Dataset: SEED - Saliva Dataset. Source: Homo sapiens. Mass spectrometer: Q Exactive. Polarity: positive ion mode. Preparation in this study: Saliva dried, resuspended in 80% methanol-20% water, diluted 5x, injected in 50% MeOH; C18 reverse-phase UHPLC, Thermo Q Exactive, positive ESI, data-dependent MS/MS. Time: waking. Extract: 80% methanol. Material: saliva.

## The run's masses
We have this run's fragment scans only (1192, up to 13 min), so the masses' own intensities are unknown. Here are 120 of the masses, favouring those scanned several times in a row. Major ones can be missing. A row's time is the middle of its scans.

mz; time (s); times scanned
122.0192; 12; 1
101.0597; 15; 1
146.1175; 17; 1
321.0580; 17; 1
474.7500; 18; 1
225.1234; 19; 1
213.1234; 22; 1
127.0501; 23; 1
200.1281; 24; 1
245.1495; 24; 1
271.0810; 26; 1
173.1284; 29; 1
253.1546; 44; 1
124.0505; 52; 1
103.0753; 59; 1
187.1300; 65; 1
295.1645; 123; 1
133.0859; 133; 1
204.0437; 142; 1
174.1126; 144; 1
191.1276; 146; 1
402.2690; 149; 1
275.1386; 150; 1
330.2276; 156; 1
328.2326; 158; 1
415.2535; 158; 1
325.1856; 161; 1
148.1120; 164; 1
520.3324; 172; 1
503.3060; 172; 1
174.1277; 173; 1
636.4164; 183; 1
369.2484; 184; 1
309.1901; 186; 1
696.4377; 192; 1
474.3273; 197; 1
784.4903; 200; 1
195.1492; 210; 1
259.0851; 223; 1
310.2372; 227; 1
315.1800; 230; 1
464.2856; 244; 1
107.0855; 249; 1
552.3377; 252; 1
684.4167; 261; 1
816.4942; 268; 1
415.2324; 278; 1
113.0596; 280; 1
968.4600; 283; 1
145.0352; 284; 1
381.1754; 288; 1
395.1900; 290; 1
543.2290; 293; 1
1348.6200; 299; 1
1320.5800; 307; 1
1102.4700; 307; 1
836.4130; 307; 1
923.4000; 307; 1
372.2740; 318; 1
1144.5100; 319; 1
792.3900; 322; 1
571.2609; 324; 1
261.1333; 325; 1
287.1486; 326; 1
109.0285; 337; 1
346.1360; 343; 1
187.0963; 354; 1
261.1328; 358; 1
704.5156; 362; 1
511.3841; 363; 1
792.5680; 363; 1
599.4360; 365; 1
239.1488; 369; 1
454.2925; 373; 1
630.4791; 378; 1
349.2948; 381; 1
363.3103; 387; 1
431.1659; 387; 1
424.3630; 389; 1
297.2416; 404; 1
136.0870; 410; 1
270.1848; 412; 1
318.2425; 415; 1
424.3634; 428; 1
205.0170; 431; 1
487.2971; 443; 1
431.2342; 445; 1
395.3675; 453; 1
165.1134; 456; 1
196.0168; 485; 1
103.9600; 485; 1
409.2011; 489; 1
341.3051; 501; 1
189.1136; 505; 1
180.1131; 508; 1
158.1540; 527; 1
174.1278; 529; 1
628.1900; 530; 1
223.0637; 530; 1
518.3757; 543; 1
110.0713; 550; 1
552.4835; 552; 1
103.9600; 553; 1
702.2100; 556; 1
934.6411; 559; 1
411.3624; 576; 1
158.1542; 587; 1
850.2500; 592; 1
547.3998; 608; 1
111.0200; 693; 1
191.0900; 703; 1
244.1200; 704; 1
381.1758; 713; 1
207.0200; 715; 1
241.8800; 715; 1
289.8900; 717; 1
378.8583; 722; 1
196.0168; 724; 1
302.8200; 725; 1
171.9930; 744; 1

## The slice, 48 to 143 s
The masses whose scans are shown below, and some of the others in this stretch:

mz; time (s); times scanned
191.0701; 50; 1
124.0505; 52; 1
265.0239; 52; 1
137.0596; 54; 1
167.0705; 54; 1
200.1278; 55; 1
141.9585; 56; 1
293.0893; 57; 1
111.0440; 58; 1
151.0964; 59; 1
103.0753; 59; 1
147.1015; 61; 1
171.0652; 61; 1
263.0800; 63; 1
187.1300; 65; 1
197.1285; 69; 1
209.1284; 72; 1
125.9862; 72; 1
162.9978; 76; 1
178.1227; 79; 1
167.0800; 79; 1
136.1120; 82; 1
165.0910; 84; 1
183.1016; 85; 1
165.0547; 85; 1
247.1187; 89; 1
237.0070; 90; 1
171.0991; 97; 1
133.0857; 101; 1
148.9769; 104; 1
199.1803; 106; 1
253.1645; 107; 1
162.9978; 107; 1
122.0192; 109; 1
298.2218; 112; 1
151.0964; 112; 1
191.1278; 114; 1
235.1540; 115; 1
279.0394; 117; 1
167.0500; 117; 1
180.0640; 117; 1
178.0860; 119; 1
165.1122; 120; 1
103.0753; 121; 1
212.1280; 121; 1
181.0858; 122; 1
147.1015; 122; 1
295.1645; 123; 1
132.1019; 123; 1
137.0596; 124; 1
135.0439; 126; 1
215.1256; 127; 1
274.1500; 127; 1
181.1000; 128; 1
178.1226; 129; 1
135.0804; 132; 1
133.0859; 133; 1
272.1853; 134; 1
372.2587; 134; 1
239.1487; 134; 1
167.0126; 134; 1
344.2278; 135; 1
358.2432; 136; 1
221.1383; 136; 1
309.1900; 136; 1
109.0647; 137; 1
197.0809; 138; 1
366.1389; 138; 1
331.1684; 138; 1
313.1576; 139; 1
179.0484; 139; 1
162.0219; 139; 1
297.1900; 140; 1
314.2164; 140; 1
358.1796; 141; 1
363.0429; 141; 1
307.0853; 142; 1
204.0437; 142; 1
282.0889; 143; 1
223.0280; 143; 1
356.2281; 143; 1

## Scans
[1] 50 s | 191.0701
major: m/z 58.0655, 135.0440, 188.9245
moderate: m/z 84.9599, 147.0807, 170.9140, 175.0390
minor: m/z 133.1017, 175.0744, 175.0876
Composition C11H11O3+; not identified further.
Peak assignments:
- 175.0390: C10H7O3+
- 147.0807: C10H11O+
- 135.0440: C8H7O2+

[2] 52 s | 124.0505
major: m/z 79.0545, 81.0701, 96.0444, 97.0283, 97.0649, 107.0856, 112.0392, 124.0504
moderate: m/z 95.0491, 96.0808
Ion formula probably C5H6N3O+.

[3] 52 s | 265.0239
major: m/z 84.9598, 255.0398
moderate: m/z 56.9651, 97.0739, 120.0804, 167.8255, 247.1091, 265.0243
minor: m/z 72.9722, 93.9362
Precursor loses C6H12O6 to 84.9598.

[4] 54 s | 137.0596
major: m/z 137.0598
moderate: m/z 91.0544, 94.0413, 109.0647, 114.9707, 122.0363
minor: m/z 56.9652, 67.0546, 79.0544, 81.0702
Composition C8H9O2+; not identified further.
Peak assignments:
- 137.0598: precursor
- 122.0363: C7H6O2+•
- 109.0647: C7H9O+
- 94.0413: C6H6O+•
- 91.0544: C7H7+
- 81.0702: C6H9+
- 79.0544: C6H7+
- 67.0546: C5H7+

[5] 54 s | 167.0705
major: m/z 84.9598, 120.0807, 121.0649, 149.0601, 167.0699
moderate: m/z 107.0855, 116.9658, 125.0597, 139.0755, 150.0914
Precursor loses H2O to 149.0601, CO to 139.0755, C2H2O to 125.0597, CH2O2 to 121.0649. By mass alone: 125.0597 C7H9O2+, 121.0649 C8H9O+, 107.0855 C8H11+.

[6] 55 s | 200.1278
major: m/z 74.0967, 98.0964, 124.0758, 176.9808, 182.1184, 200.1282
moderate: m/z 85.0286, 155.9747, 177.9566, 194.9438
C10H18NO3+; most likely C10H17NO3 as [M+H]+. No structure assigned.
Peak assignments:
- 200.1282: precursor
- 182.1184: C10H16NO2+
- 124.0758: C7H10NO+
- 98.0964: C6H12N+
- 85.0286: C4H5O2+
- 74.0967: C4H12N+

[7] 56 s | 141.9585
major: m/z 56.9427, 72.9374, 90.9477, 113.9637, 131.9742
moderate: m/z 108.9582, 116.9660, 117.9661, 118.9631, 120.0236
Likely inorganic or metal-containing ion.

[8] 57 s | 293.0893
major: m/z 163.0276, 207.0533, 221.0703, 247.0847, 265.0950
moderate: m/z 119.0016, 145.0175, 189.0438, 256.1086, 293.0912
Precursor loses CO to 265.0950, CH2O2 to 247.0847.

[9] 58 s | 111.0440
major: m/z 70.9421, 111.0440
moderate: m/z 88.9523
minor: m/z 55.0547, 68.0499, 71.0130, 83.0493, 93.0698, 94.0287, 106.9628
C6H7O2+; most likely C6H6O2 as [M+H]+. No structure assigned.

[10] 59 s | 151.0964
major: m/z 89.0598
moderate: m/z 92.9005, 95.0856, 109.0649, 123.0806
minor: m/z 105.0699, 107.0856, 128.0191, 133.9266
[M+H]+ of C6H14O4; a weak lead is Triethylene glycol, OCCOCCOCCO or something close to it. Likely class: Organooxygen compounds.
Chance of each structure for C6H14O4 [M+H]+:
- Triethylene glycol, OCCOCCOCCO: 45%
- other: 55%
Peak assignments:
- 89.0598: C4H9O2+

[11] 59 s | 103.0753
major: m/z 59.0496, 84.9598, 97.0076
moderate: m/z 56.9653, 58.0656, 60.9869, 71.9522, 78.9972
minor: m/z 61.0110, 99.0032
Composition C5H11O2+; not identified further. Some main peaks are unassigned, so the spectrum may be mixed.

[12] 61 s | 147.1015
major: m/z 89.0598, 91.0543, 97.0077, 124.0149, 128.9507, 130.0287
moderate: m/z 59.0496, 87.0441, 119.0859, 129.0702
C7H15O3+; most likely C7H14O3 as [M+H]+. No structure assigned.

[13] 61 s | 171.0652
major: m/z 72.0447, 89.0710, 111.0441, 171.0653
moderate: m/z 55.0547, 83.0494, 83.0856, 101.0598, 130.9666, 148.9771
C8H11O4+; most likely C8H10O4 as [M+H]+. No structure assigned.

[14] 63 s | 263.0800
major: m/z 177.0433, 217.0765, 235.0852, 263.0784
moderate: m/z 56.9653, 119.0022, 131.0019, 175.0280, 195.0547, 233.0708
Likely metal adduct ion.

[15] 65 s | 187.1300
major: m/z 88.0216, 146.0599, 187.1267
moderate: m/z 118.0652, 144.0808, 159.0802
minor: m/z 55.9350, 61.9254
No confident match or formula.

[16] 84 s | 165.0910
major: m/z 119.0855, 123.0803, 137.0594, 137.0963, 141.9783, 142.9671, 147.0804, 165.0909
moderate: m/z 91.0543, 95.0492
Composition C10H13O2+; not identified further.
Peak assignments:
- 165.0909: precursor
- 147.0804: C10H11O+
- 137.0963: C9H13O+
- 137.0594: C8H9O2+
- 123.0803: C8H11O+
- 119.0855: C9H11+
- 95.0492: C6H7O+
- 91.0543: C7H7+

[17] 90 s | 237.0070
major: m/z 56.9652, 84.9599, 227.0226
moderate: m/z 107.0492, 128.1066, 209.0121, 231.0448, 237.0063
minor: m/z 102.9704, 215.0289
Reads as calcium adduct ion (CaC9H9O5+).

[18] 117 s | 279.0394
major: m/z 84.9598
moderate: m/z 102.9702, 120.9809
Likely inorganic or metal-containing ion.

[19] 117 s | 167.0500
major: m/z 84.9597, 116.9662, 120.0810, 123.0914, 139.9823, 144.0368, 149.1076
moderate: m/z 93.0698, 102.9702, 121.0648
By mass alone: 120.0810 C8H10N+, 93.0698 C7H9+. Possible markers: 120.0810 (phenylalanine immonium).

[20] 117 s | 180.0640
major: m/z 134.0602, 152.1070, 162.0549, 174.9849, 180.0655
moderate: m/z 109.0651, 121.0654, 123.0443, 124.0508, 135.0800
By mass alone: 124.0508 C5H6N3O+, 123.0443 C7H7O2+, 109.0651 C7H9O+.

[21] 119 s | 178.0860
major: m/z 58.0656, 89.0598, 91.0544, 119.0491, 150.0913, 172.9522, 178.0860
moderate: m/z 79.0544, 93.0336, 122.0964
Composition C10H12NO2+; not identified further.
Peak assignments:
- 178.0860: precursor
- 150.0913: C9H12NO+
- 122.0964: C8H12N+
- 119.0491: C8H7O+
- 93.0336: C6H5O+
- 91.0544: C7H7+
- 79.0544: C6H7+
- 58.0656: C3H8N+

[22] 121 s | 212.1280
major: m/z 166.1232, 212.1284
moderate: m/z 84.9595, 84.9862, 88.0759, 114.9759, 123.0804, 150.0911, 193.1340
Composition C11H18NO3+; not identified further.
Peak assignments:
- 212.1284: precursor
- 166.1232: C10H16NO+
- 150.0911: C9H12NO+
- 123.0804: C8H11O+
- 88.0759: C4H10NO+

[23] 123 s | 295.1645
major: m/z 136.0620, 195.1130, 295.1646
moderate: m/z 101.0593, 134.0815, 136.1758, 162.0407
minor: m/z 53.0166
Composition C15H23N2O4+; not identified further. This scan alone may not settle the call.

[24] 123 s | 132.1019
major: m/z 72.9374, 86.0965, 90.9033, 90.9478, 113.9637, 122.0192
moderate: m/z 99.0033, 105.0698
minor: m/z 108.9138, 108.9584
C6H14NO2+; most likely C6H13NO2 as [M+H]+. No structure assigned. Some main peaks are unassigned, so the spectrum may be mixed.

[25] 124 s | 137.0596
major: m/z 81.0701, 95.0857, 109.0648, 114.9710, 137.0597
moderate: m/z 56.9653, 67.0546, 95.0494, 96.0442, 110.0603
Composition C8H9O2+; not identified further.
Peak assignments:
- 137.0597: precursor
- 109.0648: C7H9O+
- 95.0494: C6H7O+
- 81.0701: C6H9+
- 67.0546: C5H7+

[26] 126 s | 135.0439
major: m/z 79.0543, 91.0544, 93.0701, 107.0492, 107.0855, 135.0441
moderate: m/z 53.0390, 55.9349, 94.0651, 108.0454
Composition C8H7O2+; not identified further.
Chance of each structure:
- Phthalide, O=C1OCc2ccccc21 as [M+H]+: 21%
- Vanillin, COc1cc(C=O)ccc1O as [M+H-H2O]+: 6%
- 6-Methylsalicylic acid, Cc1cccc(O)c1C(=O)O as [M+H-H2O]+: 4%
- 3H-cyclopenta[c]pyran-1-one, O=C1OCC=C2C=CC=C12 as [M+H]+: 4%
- Mandelic acid, O=C(O)C(O)c1ccccc1 as [M+H-H2O]+: 3%
- other: 62%
Peak assignments:
- 135.0441: precursor
- 107.0492: C7H7O+
- 91.0544: C7H7+
- 79.0543: C6H7+
- 53.0390: C4H5+

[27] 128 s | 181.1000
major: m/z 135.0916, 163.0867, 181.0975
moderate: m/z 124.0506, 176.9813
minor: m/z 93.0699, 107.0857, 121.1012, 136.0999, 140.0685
Composition C9H13N2O2+; not identified further.
Peak assignments:
- 181.0975: precursor
- 163.0867: C9H11N2O+
- 135.0916: C8H11N2+
- 107.0857: C8H11+
- 93.0699: C7H9+

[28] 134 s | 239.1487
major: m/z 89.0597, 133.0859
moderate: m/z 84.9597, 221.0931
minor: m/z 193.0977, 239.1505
[M+H]+ of C10H22O6; probably pentaethylene glycol, OCCOCCOCCOCCOCCO or a near isomer. Likely class: Organooxygen compounds.
Chance of each structure for C10H22O6 [M+H]+:
- pentaethylene glycol, OCCOCCOCCOCCOCCO: 41%
- other: 59%
Peak assignments:
- 239.1505: precursor
- 133.0859: C6H13O3+
- 89.0597: C4H9O2+

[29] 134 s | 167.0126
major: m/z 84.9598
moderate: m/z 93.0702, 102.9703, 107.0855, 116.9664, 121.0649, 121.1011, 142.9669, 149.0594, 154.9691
Reads as calcium adduct ion (CaC5H7N2O2+). This scan alone may not settle the call.

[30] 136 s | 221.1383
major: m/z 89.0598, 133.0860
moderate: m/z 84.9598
C10H21O5+; most likely C10H20O5 as [M+H]+. No structure assigned.
Chance of each structure:
- 15-Crown-5, C1COCCOCCOCCOCCO1 as [M+H]+: 46%
- pentaethylene glycol, OCCOCCOCCOCCOCCO as [M+H-H2O]+: 20%
- 1,2,5,8,11-pentaoxacyclopentadecane, C1CCOOCCOCCOCCOC1 as [M+H]+: 5%
- other: 29%
Peak assignments:
- 133.0860: C6H13O3+
- 89.0598: C4H9O2+

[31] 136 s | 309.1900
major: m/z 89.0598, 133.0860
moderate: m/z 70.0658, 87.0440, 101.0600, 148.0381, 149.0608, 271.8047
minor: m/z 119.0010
C14H29O7+; most likely C14H28O7 as [M+H]+. No structure assigned.
Chance of each structure:
- 21-Crown-7, C1COCCOCCOCCOCCOCCOCCO1 as [M+H]+: 41%
- heptaethylene glycol, OCCOCCOCCOCCOCCOCCOCCO as [M+H-H2O]+: 40%
- other: 19%
Peak assignments:
- 133.0860: C6H13O3+
- 101.0600: C5H9O2+
- 89.0598: C4H9O2+
- 87.0440: C4H7O2+

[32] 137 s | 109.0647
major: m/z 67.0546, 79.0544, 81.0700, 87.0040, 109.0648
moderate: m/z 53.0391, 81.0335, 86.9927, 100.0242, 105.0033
Composition C7H9O+; not identified further.
Peak assignments:
- 109.0648: precursor
- 81.0700: C6H9+
- 81.0335: C5H5O+
- 79.0544: C6H7+
- 67.0546: C5H7+
- 53.0391: C4H5+

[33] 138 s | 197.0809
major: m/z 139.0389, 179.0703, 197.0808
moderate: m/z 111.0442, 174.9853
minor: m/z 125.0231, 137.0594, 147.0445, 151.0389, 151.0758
C10H13O4+; most likely C10H12O4 as [M+H]+. No structure assigned.
Chance of each structure for C10H12O4 [M+H]+:
- 2-methyl-3,4-dihydro-2H-chromene-3,5,7-triol, CC1Oc2cc(O)cc(O)c2CC1O: 13%
- other: 87%
Peak assignments:
- 197.0808: precursor
- 179.0703: C10H11O3+
- 151.0758: C9H11O2+
- 151.0389: C8H7O3+
- 147.0445: C9H7O2+
- 139.0389: C7H7O3+
- 137.0594: C8H9O2+
- 125.0231: C6H5O3+
- 111.0442: C6H7O2+

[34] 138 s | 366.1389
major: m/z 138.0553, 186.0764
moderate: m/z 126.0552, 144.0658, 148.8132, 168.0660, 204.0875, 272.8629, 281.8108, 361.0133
Level 2: Gal.beta.1-4GlcNAc | C14H25NO11 | [M+H-H2O]+ | CC(=O)NC1C(O)OC(CO)C(OC2OC(CO)C(O)C(O)C2O)C1O Alternative with the same formula: Glycan Lacto-N-biose (CC(=O)NC1C(O)OC(CO)C(O)C1OC1OC(CO)C(O)C(O)C1O). Compound class: Organooxygen compounds.
Peak assignments:
- 204.0875: C8H14NO5+
- 186.0764: C8H12NO4+
- 168.0660: C8H10NO3+
- 144.0658: C6H10NO3+
- 138.0553: C7H8NO2+
- 126.0552: C6H8NO2+

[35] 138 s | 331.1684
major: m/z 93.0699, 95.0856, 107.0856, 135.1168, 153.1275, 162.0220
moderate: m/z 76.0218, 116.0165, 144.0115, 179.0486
Composition C15H27N2O4S+; not identified further. Likely class: Carboxylic acids and derivatives.
Peak assignments:
- 162.0220: C5H8NO3S+
- 153.1275: C10H17O+
- 144.0115: C5H6NO2S+
- 135.1168: C10H15+
- 116.0165: C4H6NOS+
- 107.0856: C8H11+
- 95.0856: C7H11+
- 93.0699: C7H9+
- 76.0218: C2H6NS+

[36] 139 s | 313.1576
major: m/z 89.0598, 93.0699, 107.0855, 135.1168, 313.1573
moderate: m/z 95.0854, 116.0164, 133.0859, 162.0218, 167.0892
Tentative formulas, best first: C15H25N2O3S+ 0.86. If right, neutral C15H24N2O3S, [M+H]+. If C15H25N2O3S+: peaks explained: 167.0892 C10H15S+, 162.0218 C5H8NO3S+, 135.1168 C10H15+, 116.0164 C4H6NOS+, 107.0855 C8H11+, 95.0854 C7H11+, 93.0699 C7H9+.

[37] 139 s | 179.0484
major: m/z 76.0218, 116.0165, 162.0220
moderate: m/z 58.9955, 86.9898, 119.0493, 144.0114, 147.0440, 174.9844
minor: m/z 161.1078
Putatively Cys-gly (C5H10N2O3S, [M+H]+): NC(CS)C(O)=NCC(=O)O.
Peak assignments:
- 162.0220: C5H8NO3S+
- 144.0114: C5H6NO2S+
- 116.0165: C4H6NOS+
- 86.9898: C3H3OS+
- 76.0218: C2H6NS+
- 58.9955: C2H3S+

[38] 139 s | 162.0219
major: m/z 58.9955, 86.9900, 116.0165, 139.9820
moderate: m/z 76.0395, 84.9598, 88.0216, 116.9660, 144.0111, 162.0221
Comes out with scan 37, and together they fit one molecule, C5H10N2O3S, as [M+H]+ there and [M+H-NH3]+ here. That would make the ion C5H8NO3S+.
Chance of each structure for C5H7NO3S [M+H]+:
- 2-(thiirane-2-carbonylamino)acetic acid, O=C(O)CNC(=O)C1CS1: 14%
- 2-(2-sulfanylidenepropanoylamino)acetic acid, CC(=S)C(=O)NCC(=O)O (in silico): 5%
- other: 81%
Peak assignments:
- 162.0221: precursor
- 144.0111: C5H6NO2S+
- 116.0165: C4H6NOS+
- 88.0216: C3H6NS+
- 86.9900: C3H3OS+
- 76.0395: C2H6NO2+
- 58.9955: C2H3S+

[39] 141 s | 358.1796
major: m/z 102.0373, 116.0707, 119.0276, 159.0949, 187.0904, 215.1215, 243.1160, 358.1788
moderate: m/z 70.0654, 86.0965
Composition C16H28N3O4S+; not identified further. Likely class: Carboxylic acids and derivatives.
Peak assignments:
- 358.1788: precursor
- 243.1160: C11H19N2O2S+
- 215.1215: C10H19N2OS+
- 187.0904: C8H15N2OS+
- 159.0949: C7H15N2S+
- 119.0276: C3H7N2OS+
- 116.0707: C5H10NO2+
- 102.0373: C4H8NS+
- 86.0965: C5H12N+
- 70.0654: C4H8N+

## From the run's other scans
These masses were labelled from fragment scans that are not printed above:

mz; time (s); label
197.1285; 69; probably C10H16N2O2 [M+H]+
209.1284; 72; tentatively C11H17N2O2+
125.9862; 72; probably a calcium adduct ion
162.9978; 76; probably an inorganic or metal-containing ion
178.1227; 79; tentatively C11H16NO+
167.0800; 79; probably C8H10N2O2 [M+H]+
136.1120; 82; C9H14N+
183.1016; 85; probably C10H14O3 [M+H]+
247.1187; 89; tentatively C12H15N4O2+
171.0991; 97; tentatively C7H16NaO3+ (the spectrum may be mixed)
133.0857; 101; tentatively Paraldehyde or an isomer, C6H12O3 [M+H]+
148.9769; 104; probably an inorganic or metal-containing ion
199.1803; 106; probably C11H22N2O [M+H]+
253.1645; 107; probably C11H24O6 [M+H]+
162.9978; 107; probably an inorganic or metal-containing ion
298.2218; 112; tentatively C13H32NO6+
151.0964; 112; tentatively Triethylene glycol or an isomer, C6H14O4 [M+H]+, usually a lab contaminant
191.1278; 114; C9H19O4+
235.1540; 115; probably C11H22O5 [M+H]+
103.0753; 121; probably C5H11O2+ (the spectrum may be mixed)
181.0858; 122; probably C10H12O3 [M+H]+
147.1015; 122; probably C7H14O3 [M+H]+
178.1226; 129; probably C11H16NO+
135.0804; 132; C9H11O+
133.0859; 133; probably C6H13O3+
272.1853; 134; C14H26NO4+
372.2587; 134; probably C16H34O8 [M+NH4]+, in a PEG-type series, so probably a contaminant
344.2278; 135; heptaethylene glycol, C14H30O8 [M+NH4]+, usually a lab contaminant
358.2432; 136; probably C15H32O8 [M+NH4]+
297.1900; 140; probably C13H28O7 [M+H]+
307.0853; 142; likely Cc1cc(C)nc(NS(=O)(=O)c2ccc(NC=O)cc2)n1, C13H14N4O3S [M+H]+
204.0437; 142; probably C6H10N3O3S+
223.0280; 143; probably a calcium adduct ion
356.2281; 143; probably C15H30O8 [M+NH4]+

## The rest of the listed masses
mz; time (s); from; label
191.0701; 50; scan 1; C11H11O3+
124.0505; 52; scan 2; tentatively C5H6N3O+
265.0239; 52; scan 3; unlabelled
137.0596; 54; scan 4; C8H9O2+
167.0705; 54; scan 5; unlabelled
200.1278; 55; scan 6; probably C10H17NO3 [M+H]+
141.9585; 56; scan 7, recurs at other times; probably an inorganic or metal-containing ion (perhaps background, or a peak's tail)
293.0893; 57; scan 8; unlabelled
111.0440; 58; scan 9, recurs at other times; probably C6H6O2 [M+H]+ (perhaps background, or a peak's tail)
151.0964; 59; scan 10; tentatively Triethylene glycol or an isomer, C6H14O4 [M+H]+, usually a lab contaminant
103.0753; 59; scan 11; probably C5H11O2+ (the spectrum may be mixed)
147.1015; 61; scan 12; probably C7H14O3 [M+H]+
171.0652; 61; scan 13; probably C8H10O4 [M+H]+
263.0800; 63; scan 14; probably a metal adduct ion
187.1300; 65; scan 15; unlabelled
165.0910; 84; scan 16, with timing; probably [M+H-H2O]+ of the molecule that gives 183.1016 (C10H14O3)
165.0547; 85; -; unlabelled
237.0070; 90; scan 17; probably a calcium adduct ion
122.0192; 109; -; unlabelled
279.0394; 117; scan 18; probably an inorganic or metal-containing ion
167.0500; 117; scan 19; unlabelled
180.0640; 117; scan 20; unlabelled
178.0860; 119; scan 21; C10H12NO2+
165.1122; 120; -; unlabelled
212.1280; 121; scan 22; C11H18NO3+
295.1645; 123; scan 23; probably C15H23N2O4+
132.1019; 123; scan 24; probably C6H13NO2 [M+H]+ (the spectrum may be mixed)
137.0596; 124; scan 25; C8H9O2+
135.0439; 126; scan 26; C8H7O2+
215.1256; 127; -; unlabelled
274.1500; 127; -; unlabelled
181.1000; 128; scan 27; C9H13N2O2+
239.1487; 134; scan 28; likely pentaethylene glycol or an isomer, C10H22O6 [M+H]+, usually a lab contaminant
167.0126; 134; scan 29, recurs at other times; probably a calcium adduct ion (perhaps background, or a peak's tail)
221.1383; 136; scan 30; probably C10H20O5 [M+H]+
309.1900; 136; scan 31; probably C14H28O7 [M+H]+
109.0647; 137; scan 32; C7H9O+
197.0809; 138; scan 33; probably C10H12O4 [M+H]+
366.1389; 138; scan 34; putatively Gal.beta.1-4GlcNAc or an isomer, C14H25NO11 [M+H-H2O]+
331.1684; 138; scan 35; C15H27N2O4S+
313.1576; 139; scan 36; unlabelled
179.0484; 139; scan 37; putatively Cys-gly, C5H10N2O3S [M+H]+
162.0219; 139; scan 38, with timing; probably [M+H-NH3]+ of the molecule that gives 179.0484 (putatively Cys-gly)
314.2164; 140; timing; probably [M+NH4]+ of the molecule that gives 297.1900 (C13H28O7)
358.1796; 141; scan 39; C16H28N3O4S+
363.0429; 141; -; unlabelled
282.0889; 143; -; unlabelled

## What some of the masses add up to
- At 85 s, 2 masses probably come from one molecule, C10H14O3: 183.1016 [M+H]+ and 165.0910 [M+H-H2O]+.
- At 139 s, 2 masses probably come from one molecule, putatively Cys-gly (C5H10N2O3S): 179.0484 [M+H]+ and 162.0219 [M+H-NH3]+.
- At 140 s, 2 masses probably come from one molecule, C13H28O7: 297.1900 [M+H]+ and 314.2164 [M+NH4]+.